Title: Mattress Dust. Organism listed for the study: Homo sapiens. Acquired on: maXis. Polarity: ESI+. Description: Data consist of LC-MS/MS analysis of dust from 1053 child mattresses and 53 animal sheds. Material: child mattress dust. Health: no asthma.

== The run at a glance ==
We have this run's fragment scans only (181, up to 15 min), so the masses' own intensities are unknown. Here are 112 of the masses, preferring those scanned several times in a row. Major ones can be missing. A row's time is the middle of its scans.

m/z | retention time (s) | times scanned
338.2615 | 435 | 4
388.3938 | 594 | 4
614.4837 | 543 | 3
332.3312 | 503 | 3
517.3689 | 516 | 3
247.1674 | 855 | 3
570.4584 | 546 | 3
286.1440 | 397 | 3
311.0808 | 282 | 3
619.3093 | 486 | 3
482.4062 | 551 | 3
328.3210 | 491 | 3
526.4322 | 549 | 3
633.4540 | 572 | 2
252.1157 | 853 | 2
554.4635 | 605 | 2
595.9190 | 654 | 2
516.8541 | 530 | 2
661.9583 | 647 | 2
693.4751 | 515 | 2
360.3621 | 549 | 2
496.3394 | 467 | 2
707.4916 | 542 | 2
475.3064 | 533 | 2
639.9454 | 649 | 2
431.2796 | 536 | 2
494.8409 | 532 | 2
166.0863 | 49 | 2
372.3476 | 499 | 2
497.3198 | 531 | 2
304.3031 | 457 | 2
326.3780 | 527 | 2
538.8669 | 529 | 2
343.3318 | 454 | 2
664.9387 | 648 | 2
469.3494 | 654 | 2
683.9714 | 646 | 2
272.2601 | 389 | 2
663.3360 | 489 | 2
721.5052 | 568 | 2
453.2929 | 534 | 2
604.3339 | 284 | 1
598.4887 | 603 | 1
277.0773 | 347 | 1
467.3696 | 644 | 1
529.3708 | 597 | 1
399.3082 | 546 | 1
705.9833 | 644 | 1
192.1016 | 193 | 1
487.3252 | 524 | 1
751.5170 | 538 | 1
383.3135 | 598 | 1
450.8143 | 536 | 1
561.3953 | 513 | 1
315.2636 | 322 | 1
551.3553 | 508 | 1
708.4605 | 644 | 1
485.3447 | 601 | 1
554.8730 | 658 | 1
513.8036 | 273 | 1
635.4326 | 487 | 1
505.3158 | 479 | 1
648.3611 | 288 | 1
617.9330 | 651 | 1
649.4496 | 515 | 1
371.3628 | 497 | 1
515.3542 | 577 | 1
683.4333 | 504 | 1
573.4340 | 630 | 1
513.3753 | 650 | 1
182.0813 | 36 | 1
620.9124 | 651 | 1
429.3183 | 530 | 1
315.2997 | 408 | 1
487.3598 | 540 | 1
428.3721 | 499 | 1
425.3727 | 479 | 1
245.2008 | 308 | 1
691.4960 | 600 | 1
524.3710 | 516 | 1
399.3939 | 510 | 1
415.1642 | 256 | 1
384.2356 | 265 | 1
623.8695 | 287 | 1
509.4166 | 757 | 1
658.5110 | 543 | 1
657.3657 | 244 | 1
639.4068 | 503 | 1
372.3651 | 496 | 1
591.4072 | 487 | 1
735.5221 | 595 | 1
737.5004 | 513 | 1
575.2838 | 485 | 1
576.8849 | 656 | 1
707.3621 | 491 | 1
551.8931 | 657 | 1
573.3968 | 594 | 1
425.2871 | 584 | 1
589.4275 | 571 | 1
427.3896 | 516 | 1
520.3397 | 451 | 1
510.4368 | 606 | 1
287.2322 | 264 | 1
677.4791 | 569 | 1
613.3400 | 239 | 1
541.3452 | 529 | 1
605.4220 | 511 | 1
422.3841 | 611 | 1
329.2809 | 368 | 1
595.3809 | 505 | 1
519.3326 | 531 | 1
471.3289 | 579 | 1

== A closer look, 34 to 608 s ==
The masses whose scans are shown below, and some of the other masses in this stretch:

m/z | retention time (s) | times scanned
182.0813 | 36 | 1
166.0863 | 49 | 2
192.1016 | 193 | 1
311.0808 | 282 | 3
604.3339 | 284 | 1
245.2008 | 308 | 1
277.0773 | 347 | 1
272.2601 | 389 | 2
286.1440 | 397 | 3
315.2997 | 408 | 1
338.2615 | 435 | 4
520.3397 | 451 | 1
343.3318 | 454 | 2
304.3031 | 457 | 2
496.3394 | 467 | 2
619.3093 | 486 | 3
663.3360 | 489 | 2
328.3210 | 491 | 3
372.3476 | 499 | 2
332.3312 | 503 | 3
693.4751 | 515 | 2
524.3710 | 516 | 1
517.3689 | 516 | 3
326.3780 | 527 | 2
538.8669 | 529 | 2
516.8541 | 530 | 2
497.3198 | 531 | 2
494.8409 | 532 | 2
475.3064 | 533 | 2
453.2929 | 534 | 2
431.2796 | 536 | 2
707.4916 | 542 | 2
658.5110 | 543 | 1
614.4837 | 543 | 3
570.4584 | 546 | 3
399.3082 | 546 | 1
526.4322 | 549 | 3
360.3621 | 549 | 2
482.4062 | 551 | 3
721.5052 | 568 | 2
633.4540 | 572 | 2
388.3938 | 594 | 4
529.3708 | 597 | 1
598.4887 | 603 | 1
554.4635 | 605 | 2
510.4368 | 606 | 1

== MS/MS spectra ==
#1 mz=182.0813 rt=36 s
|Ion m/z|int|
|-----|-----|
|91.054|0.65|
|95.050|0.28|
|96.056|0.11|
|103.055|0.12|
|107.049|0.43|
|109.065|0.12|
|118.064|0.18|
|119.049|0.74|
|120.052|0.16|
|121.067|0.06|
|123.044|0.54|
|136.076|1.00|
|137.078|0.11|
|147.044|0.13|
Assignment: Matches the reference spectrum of Tyrosine. Formula C9H11NO3, ion [M+H]+, structure NC(Cc1ccc(O)cc1)C(=O)O.
Peaks: m/z 91.054 C7H7+ benzyl/tropylium | m/z 95.050 C6H7O+ (piece *c1ccc(O)cc1) | m/z 103.055 C8H7+ | m/z 107.049 C7H7O+ hydroxybenzyl | m/z 109.065 C7H9O+ (piece *Cc1ccc(O)cc1) | m/z 118.064 C8H8N+ | m/z 119.049 C8H7O+ | m/z 123.044 C7H7O2+ | m/z 136.076 C8H10NO+ tyrosine immonium | m/z 147.044 C9H7O2+

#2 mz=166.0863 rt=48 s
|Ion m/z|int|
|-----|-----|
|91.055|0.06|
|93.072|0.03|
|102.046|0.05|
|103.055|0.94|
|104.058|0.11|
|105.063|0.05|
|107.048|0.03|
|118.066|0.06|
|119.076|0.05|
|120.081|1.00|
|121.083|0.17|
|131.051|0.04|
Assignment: Formula C9H11NO2, ion [M+H]+. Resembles Phenylalanine (NC(Cc1ccccc1)C(=O)O) but not peak for peak; possibly an isomer.
Peaks: m/z 91.055 C7H7+ | m/z 93.072 C7H9+ | m/z 103.055 C8H7+ | m/z 107.048 C7H7O+ | m/z 118.066 C8H8N+ | m/z 120.081 C8H10N+

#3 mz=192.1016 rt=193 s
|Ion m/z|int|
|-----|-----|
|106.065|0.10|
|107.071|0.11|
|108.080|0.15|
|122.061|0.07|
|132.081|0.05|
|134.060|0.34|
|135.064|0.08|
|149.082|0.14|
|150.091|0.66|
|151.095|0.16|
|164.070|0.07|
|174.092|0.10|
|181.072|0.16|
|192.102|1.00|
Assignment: Ion formula C11H14NO2+; adduct and structure open. Confidence 1.00.
Peaks: m/z 106.065 C7H8N+ | m/z 108.080 C7H10N+ | m/z 122.061 C7H8NO+ | m/z 132.081 C9H10N+ | m/z 134.060 C8H8NO+ | m/z 150.091 C9H12NO+ | m/z 164.070 C9H10NO2+ | m/z 174.092 C11H12NO+ | m/z 192.102 C11H14NO2+ (precursor)

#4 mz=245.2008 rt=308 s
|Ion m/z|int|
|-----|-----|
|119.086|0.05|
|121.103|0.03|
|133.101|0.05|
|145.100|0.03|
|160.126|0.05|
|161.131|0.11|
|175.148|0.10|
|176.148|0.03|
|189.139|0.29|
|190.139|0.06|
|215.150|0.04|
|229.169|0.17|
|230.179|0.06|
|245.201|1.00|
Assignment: C16H24N2, seen as [M+H]+; assigned to Xylometazoline, Cc1cc(C(C)(C)C)cc(C)c1CC1=NCCN1. Confidence 0.99.
Possible structures for C16H24N2 [M+H]+ (probability): Xylometazoline, Cc1cc(C(C)(C)C)cc(C)c1CC1=NCCN1 0.99 | something else 0.01
Peaks: m/z 119.086 C9H11+ | m/z 121.103 C9H13+ | m/z 145.100 C11H13+ | m/z 161.131 C12H17+ (piece *c1c(C)cc(C(C)(C)C)cc1C) | m/z 175.148 C13H19+ (piece *Cc1c(C)cc(C(C)(C)C)cc1C) | m/z 189.139 C12H17N2+ (piece *c1cc(C)c(CC2=NCCN2)c(C)c1) | m/z 229.169 C15H21N2+ | m/z 245.201 C16H25N2+ (precursor)

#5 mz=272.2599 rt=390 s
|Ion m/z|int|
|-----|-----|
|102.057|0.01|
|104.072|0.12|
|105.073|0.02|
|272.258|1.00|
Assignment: Ion formula C16H34NO2+; adduct and structure open. Confidence 1.00.
Peaks: m/z 102.057 C4H8NO2+ | m/z 104.072 C4H10NO2+ | m/z 272.258 C16H34NO2+ (precursor)

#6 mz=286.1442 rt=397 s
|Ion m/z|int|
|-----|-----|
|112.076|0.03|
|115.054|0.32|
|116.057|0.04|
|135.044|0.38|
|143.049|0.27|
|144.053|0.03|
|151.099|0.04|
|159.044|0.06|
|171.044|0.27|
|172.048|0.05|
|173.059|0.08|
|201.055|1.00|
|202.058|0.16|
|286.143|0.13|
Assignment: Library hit: Piperine; C17H19NO3; [M+H]+; C(=CC=CC(=O)N1CCCCC1)c1ccc2c(c1)OCO2.
Peaks: m/z 112.076 C6H10NO+ (piece *C(=O)N1CCCCC1) | m/z 115.054 C9H7+ | m/z 135.044 C8H7O2+ | m/z 143.049 C10H7O+ | m/z 159.044 C10H7O2+ | m/z 171.044 C11H7O2+ | m/z 173.059 C11H9O2+ (piece *C=CC=Cc1ccc2c(c1)OCO2) | m/z 201.055 C12H9O3+ (piece *C(=O)C=CC=Cc1ccc2c(c1)OCO2) | m/z 286.143 C17H20NO3+ (precursor)

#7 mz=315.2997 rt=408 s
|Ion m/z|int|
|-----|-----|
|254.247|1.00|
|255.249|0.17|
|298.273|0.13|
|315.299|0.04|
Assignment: C18H39N2O2+; most likely C18H38N2O2 as [M+H]+. No structure assigned. Confidence 0.99.
Peaks: m/z 254.247 C16H32NO+ | m/z 298.273 C18H36NO2+ | m/z 315.299 C18H39N2O2+ (precursor)

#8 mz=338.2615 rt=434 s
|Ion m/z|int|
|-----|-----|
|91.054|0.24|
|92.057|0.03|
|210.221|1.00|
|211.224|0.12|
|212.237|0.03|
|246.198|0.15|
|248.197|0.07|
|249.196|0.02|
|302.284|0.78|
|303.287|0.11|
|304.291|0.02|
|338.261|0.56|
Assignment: Ion formula C21H37ClN+; adduct and structure open. Confidence 0.99.
Peaks: m/z 91.054 C7H7+ | m/z 210.221 C14H28N+ | m/z 246.198 C14H29ClN+ | m/z 302.284 C21H36N+ | m/z 338.261 C21H37ClN+ (precursor)

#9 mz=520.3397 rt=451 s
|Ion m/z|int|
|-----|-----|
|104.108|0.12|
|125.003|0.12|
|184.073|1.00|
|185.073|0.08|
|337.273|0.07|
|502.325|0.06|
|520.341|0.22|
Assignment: Fragments are those of a lysophosphatidylcholine. Mass fits LPC 18:2, C26H50NO7P, as [M+H]+.
Peaks: m/z 104.108 C5H14NO+ | m/z 184.073 C5H15NO4P+ | m/z 337.273 C21H37O3+ | m/z 502.325 C26H49NO6P+ | m/z 520.341 C26H51NO7P+ (precursor)

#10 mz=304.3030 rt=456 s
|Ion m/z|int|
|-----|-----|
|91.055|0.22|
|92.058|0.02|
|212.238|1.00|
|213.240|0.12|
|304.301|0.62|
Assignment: Benzododecinium, CCCCCCCCCCCC[N+](C)(C)Cc1ccccc1 or a close isomer (C21H38N, [M]+). Confidence 0.97.
Peaks: m/z 91.055 C7H7+ | m/z 212.238 C14H30N+ | m/z 304.301 C21H38N+ (precursor)

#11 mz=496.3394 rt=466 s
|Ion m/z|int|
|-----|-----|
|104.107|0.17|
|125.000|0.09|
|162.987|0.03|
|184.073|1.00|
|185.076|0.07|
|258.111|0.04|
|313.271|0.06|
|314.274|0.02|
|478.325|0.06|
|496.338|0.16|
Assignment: LPC 16:0, C24H50NO7P, [M+H]+; lysophosphatidylcholine by its class-specific fragments. The spectrum gives chain length, not branching or attachment site.
Peaks: m/z 104.107 C5H14NO+ | m/z 125.000 C2H6O4P+ | m/z 184.073 C5H15NO4P+ | m/z 313.271 C19H37O3+ | m/z 478.325 C24H49NO6P+ | m/z 496.338 C24H51NO7P+ (precursor)

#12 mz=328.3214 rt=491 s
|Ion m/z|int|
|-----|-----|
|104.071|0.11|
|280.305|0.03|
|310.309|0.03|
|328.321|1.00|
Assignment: Ion formula C20H42NO2+; adduct and structure open. Confidence 0.95.
Possible structures for C20H41NO2 [M+H]+ (probability): N,N-Dimethylsphingosine, CCCCCCCCCCCCCC=CC(O)C(CO)N(C)C 0.07 | carboxymethyl-hexadecyl-dimethylazanium, CCCCCCCCCCCCCCCC[N+](C)(C)CC(=O)[O-] 0.04 | something else 0.89
Peaks: m/z 104.071 C4H10NO2+ | m/z 310.309 C20H40NO+ | m/z 328.321 C20H42NO2+ (precursor)

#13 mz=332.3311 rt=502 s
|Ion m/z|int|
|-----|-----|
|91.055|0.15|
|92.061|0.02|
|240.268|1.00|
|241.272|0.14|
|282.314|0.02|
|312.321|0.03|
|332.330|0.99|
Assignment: Benzyl-dimethyl-tetradecylammonium, CCCCCCCCCCCCCC[N+](C)(C)Cc1ccccc1 or a close isomer (C23H42N, [M]+). Confidence 0.97.
Peaks: m/z 91.055 C7H7+ | m/z 240.268 C16H34N+ | m/z 332.330 C23H42N+ (precursor)

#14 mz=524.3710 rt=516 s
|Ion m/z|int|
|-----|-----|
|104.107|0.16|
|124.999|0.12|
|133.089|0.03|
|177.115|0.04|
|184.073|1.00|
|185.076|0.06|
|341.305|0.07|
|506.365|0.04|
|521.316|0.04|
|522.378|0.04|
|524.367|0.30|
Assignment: LPC 18:0, C26H54NO7P, [M+H]+; lysophosphatidylcholine by its class-specific fragments.
Peaks: m/z 104.107 C5H14NO+ | m/z 124.999 C2H6O4P+ | m/z 184.073 C5H15NO4P+ | m/z 341.305 C21H41O3+ | m/z 506.365 C26H53NO6P+ | m/z 524.367 C26H55NO7P+ (precursor)

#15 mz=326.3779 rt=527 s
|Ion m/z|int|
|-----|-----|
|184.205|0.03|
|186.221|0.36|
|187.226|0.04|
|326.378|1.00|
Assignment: Didecyl-dimethylammonium, CCCCCCCCCC[N+](C)(C)CCCCCCCCCC or a close isomer (C22H48N, [M]+). Confidence 0.96.
Peaks: m/z 184.205 C12H26N+ | m/z 186.221 C12H28N+ | m/z 326.378 C22H48N+ (precursor)

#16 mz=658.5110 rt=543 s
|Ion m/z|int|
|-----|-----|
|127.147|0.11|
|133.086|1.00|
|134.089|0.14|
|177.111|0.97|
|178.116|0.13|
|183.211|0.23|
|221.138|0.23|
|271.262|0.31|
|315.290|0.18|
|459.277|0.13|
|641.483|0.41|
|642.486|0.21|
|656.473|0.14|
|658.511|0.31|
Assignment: Ion formula C33H72NO11+; adduct and structure open. Confidence 0.99. Likely class: Organooxygen compounds.
Peaks: m/z 127.147 C9H19+ | m/z 177.111 C8H17O4+ | m/z 183.211 C13H27+ | m/z 221.138 C10H21O5+ | m/z 271.262 C17H35O2+ | m/z 315.290 C19H39O3+ | m/z 459.277 C20H43O11+ | m/z 641.483 C33H69O11+ | m/z 642.486 C32H68NO11+ | m/z 658.511 C33H72NO11+ (precursor)

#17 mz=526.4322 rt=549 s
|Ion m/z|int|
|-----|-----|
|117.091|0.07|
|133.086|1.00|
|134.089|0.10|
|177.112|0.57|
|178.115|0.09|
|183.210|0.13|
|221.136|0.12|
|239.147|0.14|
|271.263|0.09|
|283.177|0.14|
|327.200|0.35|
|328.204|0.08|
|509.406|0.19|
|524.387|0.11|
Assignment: C27H60NO8+; most likely C27H56O8 as [M+NH4]+. No structure assigned. Confidence 0.99.
Possible structures for C27H56O8 [M+NH4]+ (probability): CCCCCCCCCCCCCOCCOCCOCCOCCOCCOCCOCCO 0.23 | CC(C)CCCCCCCCCCOCCOCCOCCOCCOCCOCCOCCO 0.15 | something else 0.62
Peaks: m/z 117.091 C6H13O2+ | m/z 183.210 C13H27+ | m/z 239.147 C10H23O6+ | m/z 271.263 C17H35O2+ | m/z 283.177 C12H27O7+ | m/z 327.200 C14H31O8+ | m/z 509.406 C27H57O8+

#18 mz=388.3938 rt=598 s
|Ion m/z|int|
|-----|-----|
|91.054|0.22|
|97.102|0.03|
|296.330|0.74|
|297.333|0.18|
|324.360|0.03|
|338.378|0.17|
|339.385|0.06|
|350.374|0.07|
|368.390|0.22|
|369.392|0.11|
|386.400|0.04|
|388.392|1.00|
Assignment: N-Benzyldimethylstearyl ammonium, CCCCCCCCCCCCCCCCCC[N+](C)(C)Cc1ccccc1 or a close isomer (C27H50N, [M]+). Confidence 0.99.
Peaks: m/z 91.054 C7H7+ | m/z 97.102 C7H13+ | m/z 296.330 C20H42N+ | m/z 324.360 C22H46N+ | m/z 338.378 C23H48N+ | m/z 388.392 C27H50N+ (precursor)

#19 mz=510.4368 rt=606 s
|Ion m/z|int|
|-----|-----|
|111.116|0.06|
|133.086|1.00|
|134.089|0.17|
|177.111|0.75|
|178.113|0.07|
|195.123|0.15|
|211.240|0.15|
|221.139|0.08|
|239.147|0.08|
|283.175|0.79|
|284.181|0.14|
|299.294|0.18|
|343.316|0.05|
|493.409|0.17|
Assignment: C27H60NO7+; most likely C27H56O7 as [M+NH4]+. No structure assigned. Confidence 0.96. Likely class: Organooxygen compounds.
Possible structures for C27H56O7 [M+NH4]+ (probability): CCCCCCCCCCCCCCCOCCOCCOCCOCCOCCOCCO 0.45 | something else 0.55
Peaks: m/z 111.116 C8H15+ | m/z 195.123 C8H19O5+ | m/z 211.240 C15H31+ | m/z 239.147 C10H23O6+ | m/z 283.175 C12H27O7+ | m/z 493.409 C27H57O7+

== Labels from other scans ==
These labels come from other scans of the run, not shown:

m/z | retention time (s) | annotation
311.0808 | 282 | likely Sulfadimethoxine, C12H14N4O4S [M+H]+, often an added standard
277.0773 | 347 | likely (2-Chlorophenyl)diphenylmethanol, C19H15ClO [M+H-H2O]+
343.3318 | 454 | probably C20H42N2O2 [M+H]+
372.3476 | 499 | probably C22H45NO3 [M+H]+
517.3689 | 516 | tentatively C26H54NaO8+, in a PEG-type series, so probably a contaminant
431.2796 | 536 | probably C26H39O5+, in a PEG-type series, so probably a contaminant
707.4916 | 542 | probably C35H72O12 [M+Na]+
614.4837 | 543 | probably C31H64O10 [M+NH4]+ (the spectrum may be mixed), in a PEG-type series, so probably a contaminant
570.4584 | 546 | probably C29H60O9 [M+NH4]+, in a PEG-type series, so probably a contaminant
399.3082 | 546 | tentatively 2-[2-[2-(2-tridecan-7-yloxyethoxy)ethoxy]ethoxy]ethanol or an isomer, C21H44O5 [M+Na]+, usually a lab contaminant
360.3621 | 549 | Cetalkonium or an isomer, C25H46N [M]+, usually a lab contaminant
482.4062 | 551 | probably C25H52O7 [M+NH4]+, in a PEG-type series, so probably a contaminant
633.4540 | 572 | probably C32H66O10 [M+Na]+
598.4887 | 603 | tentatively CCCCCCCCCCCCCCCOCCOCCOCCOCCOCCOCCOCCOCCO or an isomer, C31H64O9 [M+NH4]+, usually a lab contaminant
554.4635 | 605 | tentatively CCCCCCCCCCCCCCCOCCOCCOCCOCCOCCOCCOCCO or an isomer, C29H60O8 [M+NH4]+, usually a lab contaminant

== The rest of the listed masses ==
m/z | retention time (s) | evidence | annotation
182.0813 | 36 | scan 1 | putatively Tyrosine, C9H11NO3 [M+H]+
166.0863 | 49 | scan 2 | tentatively Phenylalanine or an isomer, C9H11NO2 [M+H]+
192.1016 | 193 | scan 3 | C11H14NO2+
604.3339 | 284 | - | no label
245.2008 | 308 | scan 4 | Xylometazoline, C16H24N2 [M+H]+
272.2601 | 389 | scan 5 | C16H34NO2+
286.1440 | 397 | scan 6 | putatively Piperine, C17H19NO3 [M+H]+
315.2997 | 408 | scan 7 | probably C18H38N2O2 [M+H]+
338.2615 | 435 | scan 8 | C21H37ClN+
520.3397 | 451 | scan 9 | LPC 18:2, C26H50NO7P [M+H]+
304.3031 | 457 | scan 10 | Benzododecinium or an isomer, C21H38N [M]+, usually a lab contaminant
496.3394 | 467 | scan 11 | LPC 16:0, C24H50NO7P [M+H]+
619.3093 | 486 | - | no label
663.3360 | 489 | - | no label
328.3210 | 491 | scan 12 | C20H42NO2+
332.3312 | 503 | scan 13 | Benzyl-dimethyl-tetradecylammonium or an isomer, C23H42N [M]+, usually a lab contaminant
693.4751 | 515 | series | likely an ethoxylated polymer, in a series with steps of C2H4O
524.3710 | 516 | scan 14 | LPC 18:0, C26H54NO7P [M+H]+
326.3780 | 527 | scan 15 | Didecyl-dimethylammonium or an isomer, C22H48N [M]+, usually a lab contaminant
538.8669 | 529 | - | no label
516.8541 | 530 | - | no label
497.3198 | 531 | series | likely an ethoxylated polymer, in a series with steps of C2H4O
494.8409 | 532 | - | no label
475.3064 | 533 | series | likely an ethoxylated polymer, in a series with steps of C2H4O
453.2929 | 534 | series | likely an ethoxylated polymer, in a series with steps of C2H4O
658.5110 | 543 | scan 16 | C33H72NO11+, in a PEG-type series, so probably a contaminant
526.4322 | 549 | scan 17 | probably C27H56O8 [M+NH4]+, in a PEG-type series, so probably a contaminant
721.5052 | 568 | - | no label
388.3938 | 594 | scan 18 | N-Benzyldimethylstearyl ammonium or an isomer, C27H50N [M]+, usually a lab contaminant
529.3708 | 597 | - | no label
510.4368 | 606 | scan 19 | probably C27H56O7 [M+NH4]+